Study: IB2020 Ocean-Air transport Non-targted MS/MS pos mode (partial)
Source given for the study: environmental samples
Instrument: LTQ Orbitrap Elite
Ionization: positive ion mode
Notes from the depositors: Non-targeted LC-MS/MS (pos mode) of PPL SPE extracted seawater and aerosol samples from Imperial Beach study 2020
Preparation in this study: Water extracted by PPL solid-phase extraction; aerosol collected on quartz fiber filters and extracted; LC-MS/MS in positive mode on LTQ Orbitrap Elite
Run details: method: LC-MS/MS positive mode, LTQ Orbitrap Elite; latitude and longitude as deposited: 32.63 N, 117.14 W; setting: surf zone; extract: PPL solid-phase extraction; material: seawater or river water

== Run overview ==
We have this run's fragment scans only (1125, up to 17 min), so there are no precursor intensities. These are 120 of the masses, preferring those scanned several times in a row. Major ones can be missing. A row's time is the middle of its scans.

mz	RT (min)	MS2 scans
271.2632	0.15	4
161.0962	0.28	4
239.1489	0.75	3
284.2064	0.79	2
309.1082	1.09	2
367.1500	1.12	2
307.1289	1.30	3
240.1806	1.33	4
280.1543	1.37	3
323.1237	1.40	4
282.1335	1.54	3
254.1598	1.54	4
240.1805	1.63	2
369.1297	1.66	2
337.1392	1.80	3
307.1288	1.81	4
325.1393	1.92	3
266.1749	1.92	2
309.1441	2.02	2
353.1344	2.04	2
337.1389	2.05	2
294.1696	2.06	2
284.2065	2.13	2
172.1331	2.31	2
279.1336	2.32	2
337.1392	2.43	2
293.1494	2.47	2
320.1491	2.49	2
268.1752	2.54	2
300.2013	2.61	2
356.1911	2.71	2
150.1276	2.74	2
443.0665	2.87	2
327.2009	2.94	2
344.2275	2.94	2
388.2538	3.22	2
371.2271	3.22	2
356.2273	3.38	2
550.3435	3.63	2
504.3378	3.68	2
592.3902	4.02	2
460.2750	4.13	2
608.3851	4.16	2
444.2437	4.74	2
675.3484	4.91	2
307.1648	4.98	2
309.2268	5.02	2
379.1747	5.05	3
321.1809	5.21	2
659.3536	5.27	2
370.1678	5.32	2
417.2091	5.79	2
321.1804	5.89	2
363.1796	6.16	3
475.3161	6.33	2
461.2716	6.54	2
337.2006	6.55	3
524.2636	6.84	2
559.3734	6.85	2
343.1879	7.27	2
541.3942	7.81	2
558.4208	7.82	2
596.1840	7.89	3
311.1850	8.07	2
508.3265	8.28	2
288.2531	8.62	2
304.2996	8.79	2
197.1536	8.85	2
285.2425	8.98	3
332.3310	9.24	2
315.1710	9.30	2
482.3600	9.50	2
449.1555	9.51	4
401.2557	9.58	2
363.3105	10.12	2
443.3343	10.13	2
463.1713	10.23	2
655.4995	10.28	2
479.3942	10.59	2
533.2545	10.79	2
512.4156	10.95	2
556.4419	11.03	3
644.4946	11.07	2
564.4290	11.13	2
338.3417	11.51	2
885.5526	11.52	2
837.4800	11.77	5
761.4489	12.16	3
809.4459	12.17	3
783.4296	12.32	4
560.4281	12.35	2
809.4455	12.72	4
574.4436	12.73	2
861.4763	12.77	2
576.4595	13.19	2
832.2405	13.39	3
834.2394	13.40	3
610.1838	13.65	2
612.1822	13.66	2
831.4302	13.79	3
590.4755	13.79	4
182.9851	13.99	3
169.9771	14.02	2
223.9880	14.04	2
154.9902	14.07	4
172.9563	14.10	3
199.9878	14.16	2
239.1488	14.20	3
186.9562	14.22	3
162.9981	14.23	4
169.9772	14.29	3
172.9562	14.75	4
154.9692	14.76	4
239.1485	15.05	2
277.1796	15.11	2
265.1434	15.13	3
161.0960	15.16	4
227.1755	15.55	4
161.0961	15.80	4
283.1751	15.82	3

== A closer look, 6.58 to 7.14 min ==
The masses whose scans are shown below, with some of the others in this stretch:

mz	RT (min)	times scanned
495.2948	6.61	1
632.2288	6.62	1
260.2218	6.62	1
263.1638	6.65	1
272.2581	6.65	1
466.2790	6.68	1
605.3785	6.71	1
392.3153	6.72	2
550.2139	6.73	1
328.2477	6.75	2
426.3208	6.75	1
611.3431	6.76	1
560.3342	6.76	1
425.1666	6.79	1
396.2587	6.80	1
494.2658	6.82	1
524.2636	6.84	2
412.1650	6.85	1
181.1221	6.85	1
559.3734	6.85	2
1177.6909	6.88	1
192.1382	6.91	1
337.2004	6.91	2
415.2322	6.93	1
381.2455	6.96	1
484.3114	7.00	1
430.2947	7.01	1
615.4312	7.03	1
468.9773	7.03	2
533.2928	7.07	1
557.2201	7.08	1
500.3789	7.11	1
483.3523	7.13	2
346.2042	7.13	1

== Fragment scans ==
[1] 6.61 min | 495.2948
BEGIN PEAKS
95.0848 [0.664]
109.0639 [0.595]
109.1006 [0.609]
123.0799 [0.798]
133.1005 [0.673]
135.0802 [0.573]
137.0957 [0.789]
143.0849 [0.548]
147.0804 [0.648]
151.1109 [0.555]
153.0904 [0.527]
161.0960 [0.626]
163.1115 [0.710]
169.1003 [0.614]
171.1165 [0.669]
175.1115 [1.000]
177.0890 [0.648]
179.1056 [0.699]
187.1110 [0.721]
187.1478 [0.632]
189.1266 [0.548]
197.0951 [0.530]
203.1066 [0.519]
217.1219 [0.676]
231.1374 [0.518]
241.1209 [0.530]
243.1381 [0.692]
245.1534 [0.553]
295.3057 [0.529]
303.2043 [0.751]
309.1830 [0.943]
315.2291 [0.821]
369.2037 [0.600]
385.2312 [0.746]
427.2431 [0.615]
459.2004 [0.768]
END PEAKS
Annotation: Best ion formula, uncertain: C27H43O8+.
Annotated peaks:
- 245.1534 C16H21O2+
- 241.1209 C16H17O2+
- 231.1374 C15H19O2+
- 217.1219 C14H17O2+
- 203.1066 C13H15O2+
- 197.0951 C14H13O+
- 189.1266 C13H17O+
- 187.1478 C14H19+
- 187.1110 C13H15O+
- 179.1056 C11H15O2+
- 175.1115 C12H15O+
- 171.1165 C13H15+
- 169.1003 C13H13+
- 163.1115 C11H15O+
- 161.0960 C11H13O+
- 153.0904 C9H13O2+
- 151.1109 C10H15O+
- 147.0804 C10H11O+
- 143.0849 C11H11+
- 137.0957 C9H13O+
- 135.0802 C9H11O+
- 133.1005 C10H13+
- 123.0799 C8H11O+
- 109.1006 C8H13+
- 109.0639 C7H9O+
- 95.0848 C7H11+

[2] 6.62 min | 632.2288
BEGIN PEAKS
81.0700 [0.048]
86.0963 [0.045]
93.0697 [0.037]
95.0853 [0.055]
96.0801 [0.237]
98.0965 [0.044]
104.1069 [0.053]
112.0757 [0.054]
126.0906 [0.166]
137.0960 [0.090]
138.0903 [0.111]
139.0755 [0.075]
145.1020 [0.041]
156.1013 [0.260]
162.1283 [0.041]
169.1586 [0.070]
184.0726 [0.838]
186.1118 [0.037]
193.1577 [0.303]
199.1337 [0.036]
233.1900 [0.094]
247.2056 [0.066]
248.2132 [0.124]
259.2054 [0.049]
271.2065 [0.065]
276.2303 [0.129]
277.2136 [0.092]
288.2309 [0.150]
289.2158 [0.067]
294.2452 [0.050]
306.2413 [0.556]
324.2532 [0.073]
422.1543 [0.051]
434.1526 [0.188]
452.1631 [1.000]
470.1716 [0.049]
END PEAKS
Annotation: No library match. No confident formula. Precursor loses C6H12O6 to 452.1631. Low-mass fragments fit 156.1013 C8H14NO2+, 138.0903 C8H12NO+, 126.0906 C7H12NO+, 112.0757 C6H10NO+, 104.1069 C5H14NO+, 96.0801 C6H10N+, 95.0853 C7H11+.

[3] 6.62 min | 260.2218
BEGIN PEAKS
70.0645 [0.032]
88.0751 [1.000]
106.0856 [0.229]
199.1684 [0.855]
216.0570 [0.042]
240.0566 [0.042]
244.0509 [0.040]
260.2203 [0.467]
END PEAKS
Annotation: Likely formula C14H29NO3 ([M+H]+, ion C14H30NO3+).
Annotated peaks:
- 260.2203 C14H30NO3+ precursor
- 199.1684 C12H23O2+ (loss of C2H7NO)
- 106.0856 C4H12NO2+
- 88.0751 C4H10NO+

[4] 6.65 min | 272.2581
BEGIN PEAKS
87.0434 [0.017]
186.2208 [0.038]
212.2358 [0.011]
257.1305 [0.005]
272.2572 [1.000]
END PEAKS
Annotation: Composition C16H34NO2+; not identified further.
Annotated peaks:
- 272.2572 C16H34NO2+ precursor
- 212.2358 C14H30N+ (loss of C2H4O2)
- 186.2208 C12H28N+ (loss of C4H6O2)
- 87.0434 C4H7O2+

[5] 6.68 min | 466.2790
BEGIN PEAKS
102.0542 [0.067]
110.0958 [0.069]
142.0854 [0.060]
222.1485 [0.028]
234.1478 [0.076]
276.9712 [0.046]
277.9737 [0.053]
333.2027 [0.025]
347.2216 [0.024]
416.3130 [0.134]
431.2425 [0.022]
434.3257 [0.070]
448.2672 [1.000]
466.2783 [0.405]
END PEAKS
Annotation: Best ion formula, uncertain: C25H40NO7+.
Annotated peaks:
- 466.2783 C25H40NO7+ precursor
- 448.2672 C25H38NO6+ (loss of H2O)
- 234.1478 C14H20NO2+
- 142.0854 C7H12NO2+
- 110.0958 C7H12N+
- 102.0542 C4H8NO2+

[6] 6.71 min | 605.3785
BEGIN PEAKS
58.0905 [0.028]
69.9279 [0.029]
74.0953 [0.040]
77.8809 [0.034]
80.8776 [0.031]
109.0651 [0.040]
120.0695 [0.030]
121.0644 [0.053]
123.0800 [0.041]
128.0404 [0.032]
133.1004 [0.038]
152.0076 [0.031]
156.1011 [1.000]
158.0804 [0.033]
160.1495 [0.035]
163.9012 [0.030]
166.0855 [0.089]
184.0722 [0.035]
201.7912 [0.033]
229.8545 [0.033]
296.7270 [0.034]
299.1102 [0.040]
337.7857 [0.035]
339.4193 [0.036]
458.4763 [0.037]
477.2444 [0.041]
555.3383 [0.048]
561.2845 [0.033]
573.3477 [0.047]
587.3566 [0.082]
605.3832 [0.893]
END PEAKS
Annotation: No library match. No confident formula. Low-mass fragments fit 166.0855 C9H12NO2+, 156.1011 C8H14NO2+, 121.0644 C8H9O+.

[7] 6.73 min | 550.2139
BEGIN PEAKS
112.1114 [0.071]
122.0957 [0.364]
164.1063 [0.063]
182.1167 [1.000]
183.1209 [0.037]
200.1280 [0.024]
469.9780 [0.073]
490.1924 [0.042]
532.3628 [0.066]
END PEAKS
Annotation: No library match. No confident formula. Low-mass fragments fit 164.1063 C10H14NO+, 122.0957 C8H12N+, 112.1114 C7H14N+.

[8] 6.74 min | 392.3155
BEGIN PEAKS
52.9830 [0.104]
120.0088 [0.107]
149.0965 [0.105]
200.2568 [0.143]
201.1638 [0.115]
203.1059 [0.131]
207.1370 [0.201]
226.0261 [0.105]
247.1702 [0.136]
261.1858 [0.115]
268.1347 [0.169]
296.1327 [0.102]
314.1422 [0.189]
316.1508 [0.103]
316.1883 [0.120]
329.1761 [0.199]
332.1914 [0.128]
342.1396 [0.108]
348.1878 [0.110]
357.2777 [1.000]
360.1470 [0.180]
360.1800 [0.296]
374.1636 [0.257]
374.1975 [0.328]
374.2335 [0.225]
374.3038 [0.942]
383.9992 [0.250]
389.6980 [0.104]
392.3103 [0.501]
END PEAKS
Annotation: Composition C24H42NO3+; not identified further.

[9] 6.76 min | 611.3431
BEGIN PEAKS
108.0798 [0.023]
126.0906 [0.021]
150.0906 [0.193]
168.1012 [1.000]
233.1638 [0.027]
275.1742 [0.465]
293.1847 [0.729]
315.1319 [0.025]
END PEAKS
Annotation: Composition C33H47N4O7+; not identified further. A better scan would help confirm this.
Annotated peaks:
- 293.1847 C16H25N2O3+
- 275.1742 C16H23N2O2+
- 168.1012 C9H14NO2+
- 150.0906 C9H12NO+

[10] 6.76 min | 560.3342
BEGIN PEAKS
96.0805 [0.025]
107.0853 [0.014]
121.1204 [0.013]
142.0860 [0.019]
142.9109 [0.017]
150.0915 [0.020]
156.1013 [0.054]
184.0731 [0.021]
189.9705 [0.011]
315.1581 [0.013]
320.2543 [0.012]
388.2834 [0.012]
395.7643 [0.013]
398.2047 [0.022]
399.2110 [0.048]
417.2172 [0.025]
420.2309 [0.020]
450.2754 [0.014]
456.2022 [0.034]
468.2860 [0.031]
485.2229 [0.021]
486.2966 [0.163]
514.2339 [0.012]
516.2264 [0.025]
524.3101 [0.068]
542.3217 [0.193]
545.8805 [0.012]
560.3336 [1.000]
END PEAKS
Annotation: Best ion formula, uncertain: C28H51NO8P+. The call may need more than this one scan.
Annotated peaks:
- 560.3336 C28H51NO8P+ precursor
- 542.3217 C28H49NO7P+ (loss of H2O)
- 524.3101 C28H47NO6P+ (loss of 2 H2O)
- 486.2966 C25H45NO6P+ (loss of C3H6O2)
- 468.2860 C25H43NO5P+ (loss of C3H8O3)
- 450.2754 C25H41NO4P+
- 388.2834 C24H38NO3+
- 184.0731 C5H15NO4P+
- 156.1013 C8H14NO2+
- 150.0915 C9H12NO+
- 142.0860 C7H12NO2+
- 107.0853 C8H11+
- 96.0805 C6H10N+

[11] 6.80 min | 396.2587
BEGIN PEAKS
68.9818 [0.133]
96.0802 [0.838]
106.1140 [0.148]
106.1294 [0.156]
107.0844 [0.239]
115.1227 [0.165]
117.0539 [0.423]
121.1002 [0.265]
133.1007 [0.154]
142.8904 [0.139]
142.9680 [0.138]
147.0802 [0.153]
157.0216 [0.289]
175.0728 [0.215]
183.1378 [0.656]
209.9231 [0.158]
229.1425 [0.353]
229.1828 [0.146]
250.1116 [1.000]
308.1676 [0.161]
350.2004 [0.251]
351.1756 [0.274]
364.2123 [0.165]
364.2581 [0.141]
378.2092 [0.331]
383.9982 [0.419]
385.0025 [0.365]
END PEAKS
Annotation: Composition C18H38NO8+; not identified further. A better scan would help confirm this.

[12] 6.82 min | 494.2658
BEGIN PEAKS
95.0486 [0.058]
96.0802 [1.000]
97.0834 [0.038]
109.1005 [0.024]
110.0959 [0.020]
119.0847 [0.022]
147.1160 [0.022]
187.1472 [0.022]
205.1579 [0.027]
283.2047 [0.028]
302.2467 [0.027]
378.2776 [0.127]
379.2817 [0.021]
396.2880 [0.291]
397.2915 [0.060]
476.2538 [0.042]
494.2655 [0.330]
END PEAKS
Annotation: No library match. No confident formula. Precursor loses H3PO4 to 396.2880. Low-mass fragments fit 96.0802 C6H10N+, 95.0486 C6H7O+.

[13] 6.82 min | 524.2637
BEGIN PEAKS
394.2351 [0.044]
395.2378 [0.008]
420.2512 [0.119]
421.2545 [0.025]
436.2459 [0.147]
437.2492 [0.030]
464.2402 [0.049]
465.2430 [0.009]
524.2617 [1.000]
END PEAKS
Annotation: Best ion formula, uncertain: C30H38NO7+.
Annotated peaks:
- 524.2617 C30H38NO7+ precursor
- 464.2402 C28H34NO5+ (loss of C2H4O2)
- 436.2459 C27H34NO4+ (loss of C3H4O3)
- 420.2512 C27H34NO3+
- 394.2351 C25H32NO3+

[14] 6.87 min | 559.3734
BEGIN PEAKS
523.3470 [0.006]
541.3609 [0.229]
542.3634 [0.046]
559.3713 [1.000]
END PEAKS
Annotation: Best ion formula, uncertain: C32H51N2O6+.
Annotated peaks:
- 559.3713 C32H51N2O6+ precursor
- 541.3609 C32H49N2O5+ (loss of H2O)
Candidates for C32H50N2O6 [M+H]+, with the chance of each:
- CC1CC(C)CC(C)C(O)C(C#N)=CC=CCC(C2CCCC2C(=O)N2CCOCC2)OC(=O)CC(O)C(C)C1: 0.12
- CC1(C)CC(C(CC(=O)O)NC(=O)CON=C2C=C3CCC4C(CCC5(C)C4CCC5(C)O)C3(C)CC2)CCO1: 0.04
- something else: 0.84

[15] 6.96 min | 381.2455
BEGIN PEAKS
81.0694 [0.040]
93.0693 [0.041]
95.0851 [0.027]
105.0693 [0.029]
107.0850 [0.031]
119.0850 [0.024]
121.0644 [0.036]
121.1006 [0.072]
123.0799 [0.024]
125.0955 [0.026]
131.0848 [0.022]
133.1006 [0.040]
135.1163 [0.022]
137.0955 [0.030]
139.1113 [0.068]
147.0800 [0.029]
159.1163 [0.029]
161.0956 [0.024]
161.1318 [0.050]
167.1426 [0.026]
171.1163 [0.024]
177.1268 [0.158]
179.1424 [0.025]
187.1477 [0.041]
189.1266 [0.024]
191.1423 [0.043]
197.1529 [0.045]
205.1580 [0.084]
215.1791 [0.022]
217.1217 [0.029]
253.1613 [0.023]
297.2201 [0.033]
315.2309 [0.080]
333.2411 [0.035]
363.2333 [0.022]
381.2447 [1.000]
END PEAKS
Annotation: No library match. Ranked ion formulas (unconfirmed): C22H37O3S+ 0.71. Under C22H37O3S+: fragment formulas: 363.2333 C22H35O2S+, 333.2411 C21H33O3+, 315.2309 C21H31O2+, 297.2201 C21H29O+, 253.1613 C15H25OS+, 217.1217 C14H17O2+, 215.1791 C16H23+, 205.1580 C14H21O+, 197.1529 C12H21O2+, 191.1423 C13H19O+, 189.1266 C13H17O+, 187.1477 C14H19+, 179.1424 C12H19O+, 177.1268 C12H17O+, 171.1163 C13H15+, 167.1426 C11H19O+, 161.1318 C12H17+, 161.0956 C11H13O+, 159.1163 C12H15+, 147.0800 C10H11O+, 139.1113 C9H15O+, 137.0955 C9H13O+, 135.1163 C10H15+, 133.1006 C10H13+, 131.0848 C10H11+, 125.0955 C8H13O+, 123.0799 C8H11O+, 121.1006 C9H13+, 121.0644 C8H9O+, 119.0850 C9H11+, 107.0850 C8H11+, 105.0693 C8H9+, 95.0851 C7H11+, 93.0693 C7H9+, 81.0694 C6H9+. Precursor loses H2O to 363.2333, CH4S to 333.2411.

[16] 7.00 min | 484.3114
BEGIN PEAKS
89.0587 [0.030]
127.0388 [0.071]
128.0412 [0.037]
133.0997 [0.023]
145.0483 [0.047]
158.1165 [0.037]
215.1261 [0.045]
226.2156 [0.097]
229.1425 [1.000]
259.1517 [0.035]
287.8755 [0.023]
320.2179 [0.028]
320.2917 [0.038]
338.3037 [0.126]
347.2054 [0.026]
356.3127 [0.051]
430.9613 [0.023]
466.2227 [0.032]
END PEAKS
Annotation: Likely formula C22H42O10 ([M+NH4]+, ion C22H46NO10+).
Annotated peaks:
- 338.3037 C21H40NO2+
- 229.1425 C12H21O4+
- 226.2156 C14H28NO+
- 215.1261 C11H19O4+
- 145.0483 C6H9O4+
- 127.0388 C6H7O3+
Candidates for C22H42O10 [M+NH4]+, with the chance of each:
- bis[2-[2-(2-hydroxyethoxy)ethoxy]ethyl] decanedioate, O=C(CCCCCCCCC(=O)OCCOCCOCCO)OCCOCCOCCO: 0.20
- O=C(O)CCCCCCCCC(=O)OCCOCCOCCOCCOCCOCCO (in silico): 0.14
- something else: 0.66

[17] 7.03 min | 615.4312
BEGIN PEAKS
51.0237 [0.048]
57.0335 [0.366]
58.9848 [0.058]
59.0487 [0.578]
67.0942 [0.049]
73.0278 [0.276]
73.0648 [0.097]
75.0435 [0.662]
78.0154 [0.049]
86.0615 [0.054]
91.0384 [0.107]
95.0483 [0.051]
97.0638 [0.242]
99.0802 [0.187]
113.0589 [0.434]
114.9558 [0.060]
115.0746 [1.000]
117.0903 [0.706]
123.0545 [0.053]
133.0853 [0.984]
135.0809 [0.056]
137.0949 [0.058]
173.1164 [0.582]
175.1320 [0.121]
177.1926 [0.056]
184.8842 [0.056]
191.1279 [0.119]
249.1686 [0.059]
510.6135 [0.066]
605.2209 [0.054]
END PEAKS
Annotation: Likely formula C30H62O12 ([M+H]+, ion C30H63O12+).
Annotated peaks:
- 249.1686 C12H25O5+
- 175.1320 C9H19O3+
- 173.1164 C9H17O3+
- 137.0949 C9H13O+
- 133.0853 C6H13O3+
- 117.0903 C6H13O2+
- 115.0746 C6H11O2+
- 113.0589 C6H9O2+
- 99.0802 C6H11O+
- 97.0638 C6H9O+
- 95.0483 C6H7O+
- 91.0384 C3H7O3+
- 75.0435 C3H7O2+
- 73.0648 C4H9O+
- 73.0278 C3H5O2+
- 59.0487 C3H7O+
- 57.0335 C3H5O+
Candidates for C30H62O12 [M+H]+, with the chance of each:
- CC(O)COC(C)COC(C)COCC(COCC(C)OCC(C)OCC(C)O)OCC(C)OCC(C)OCC(C)O: 0.07
- CC(CO)OCC(C)OCC(C)OCC(C)OCC(C)OCC(C)OCC(C)OCC(C)OCC(C)OCC(O)CO (in silico): 0.05
- COCCOCC(O)COC(C)COC(C)COC(C)COC(C)COC(C)COC(C)COC(C)COC(C)CO: 0.04
- CC(O)COC(C)COC(C)COC(COCC(C)OCC(C)OC(C)CO)COCC(C)OCC(C)OC(C)CO: 0.03
- something else: 0.81

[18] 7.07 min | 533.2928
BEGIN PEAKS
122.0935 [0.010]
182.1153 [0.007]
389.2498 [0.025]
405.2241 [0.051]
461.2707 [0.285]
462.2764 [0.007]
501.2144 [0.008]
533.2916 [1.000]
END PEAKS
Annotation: Likely formula C24H46O11 ([M+Na]+, ion C24H46NaO11+).
Annotated peaks:
- 533.2916 C24H46NaO11+ precursor
- 461.2707 C21H42NaO9+ (loss of C3H4O2)
- 389.2498 C18H38NaO7+
Candidates for C24H46O11 [M+Na]+, with the chance of each:
- CCCCCCC(=O)OCCOCCOCCOCCOCCOCCOCCOCCC(=O)O: 0.11
- something else: 0.89

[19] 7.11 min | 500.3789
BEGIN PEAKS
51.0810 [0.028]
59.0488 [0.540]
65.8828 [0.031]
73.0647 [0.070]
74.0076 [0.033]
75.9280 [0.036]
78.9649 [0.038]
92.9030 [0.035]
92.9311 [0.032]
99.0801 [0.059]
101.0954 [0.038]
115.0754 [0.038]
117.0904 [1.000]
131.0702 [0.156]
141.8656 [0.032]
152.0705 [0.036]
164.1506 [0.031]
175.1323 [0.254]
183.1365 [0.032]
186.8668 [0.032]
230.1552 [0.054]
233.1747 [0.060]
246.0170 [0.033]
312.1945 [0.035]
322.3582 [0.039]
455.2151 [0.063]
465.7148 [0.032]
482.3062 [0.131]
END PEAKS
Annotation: [M+NH4]+ of C24H50O9, probably PPG (8), CC(O)COC(C)COC(C)COC(C)COC(C)COC(C)COC(C)COC(C)CO. Likely class: Organooxygen compounds.
Annotated peaks:
- 175.1323 C9H19O3+
- 131.0702 C6H11O3+
- 117.0904 C6H13O2+
- 99.0801 C6H11O+
- 73.0647 C4H9O+
- 59.0488 C3H7O+
Candidates for C24H50O9 [M+NH4]+, with the chance of each:
- PPG (8), CC(O)COC(C)COC(C)COC(C)COC(C)COC(C)COC(C)COC(C)CO: 0.84
- something else: 0.16

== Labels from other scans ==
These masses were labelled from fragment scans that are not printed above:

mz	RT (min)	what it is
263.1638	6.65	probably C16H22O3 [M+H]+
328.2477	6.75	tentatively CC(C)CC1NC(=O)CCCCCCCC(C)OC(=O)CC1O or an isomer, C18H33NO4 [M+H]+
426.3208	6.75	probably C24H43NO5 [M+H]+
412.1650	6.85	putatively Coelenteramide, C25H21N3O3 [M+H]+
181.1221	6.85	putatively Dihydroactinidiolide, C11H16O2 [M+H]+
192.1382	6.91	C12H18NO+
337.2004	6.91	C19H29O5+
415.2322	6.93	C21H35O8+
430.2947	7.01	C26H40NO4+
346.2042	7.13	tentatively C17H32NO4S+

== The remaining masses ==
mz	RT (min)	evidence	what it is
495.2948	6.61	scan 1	tentatively C27H43O8+
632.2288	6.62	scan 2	unknown
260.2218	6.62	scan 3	probably C14H29NO3 [M+H]+
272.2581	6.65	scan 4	C16H34NO2+
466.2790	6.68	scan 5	tentatively C25H40NO7+
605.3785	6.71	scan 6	unknown
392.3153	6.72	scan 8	probably C24H42NO3+
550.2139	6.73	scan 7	unknown
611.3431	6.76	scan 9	probably C33H47N4O7+
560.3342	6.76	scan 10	tentatively C28H51NO8P+
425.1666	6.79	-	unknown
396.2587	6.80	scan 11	probably C18H38NO8+
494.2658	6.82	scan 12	unknown
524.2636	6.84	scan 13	tentatively C30H38NO7+
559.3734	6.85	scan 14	tentatively C32H51N2O6+
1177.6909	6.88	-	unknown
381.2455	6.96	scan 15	unknown
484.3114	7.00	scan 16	probably C22H42O10 [M+NH4]+
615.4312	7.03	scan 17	probably C30H62O12 [M+H]+
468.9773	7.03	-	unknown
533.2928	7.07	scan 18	probably C24H46O11 [M+Na]+
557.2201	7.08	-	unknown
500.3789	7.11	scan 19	likely PPG (8), C24H50O9 [M+NH4]+, usually a lab contaminant
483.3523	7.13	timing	probably [M+H]+ of the molecule that gives 500.3789 (likely PPG (8)), usually a lab contaminant

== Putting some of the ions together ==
- At 7.11 min, 2 masses probably come from one molecule, likely PPG (8) (C24H50O9), usually a lab contaminant: 500.3789 [M+NH4]+ and 483.3523 [M+H]+.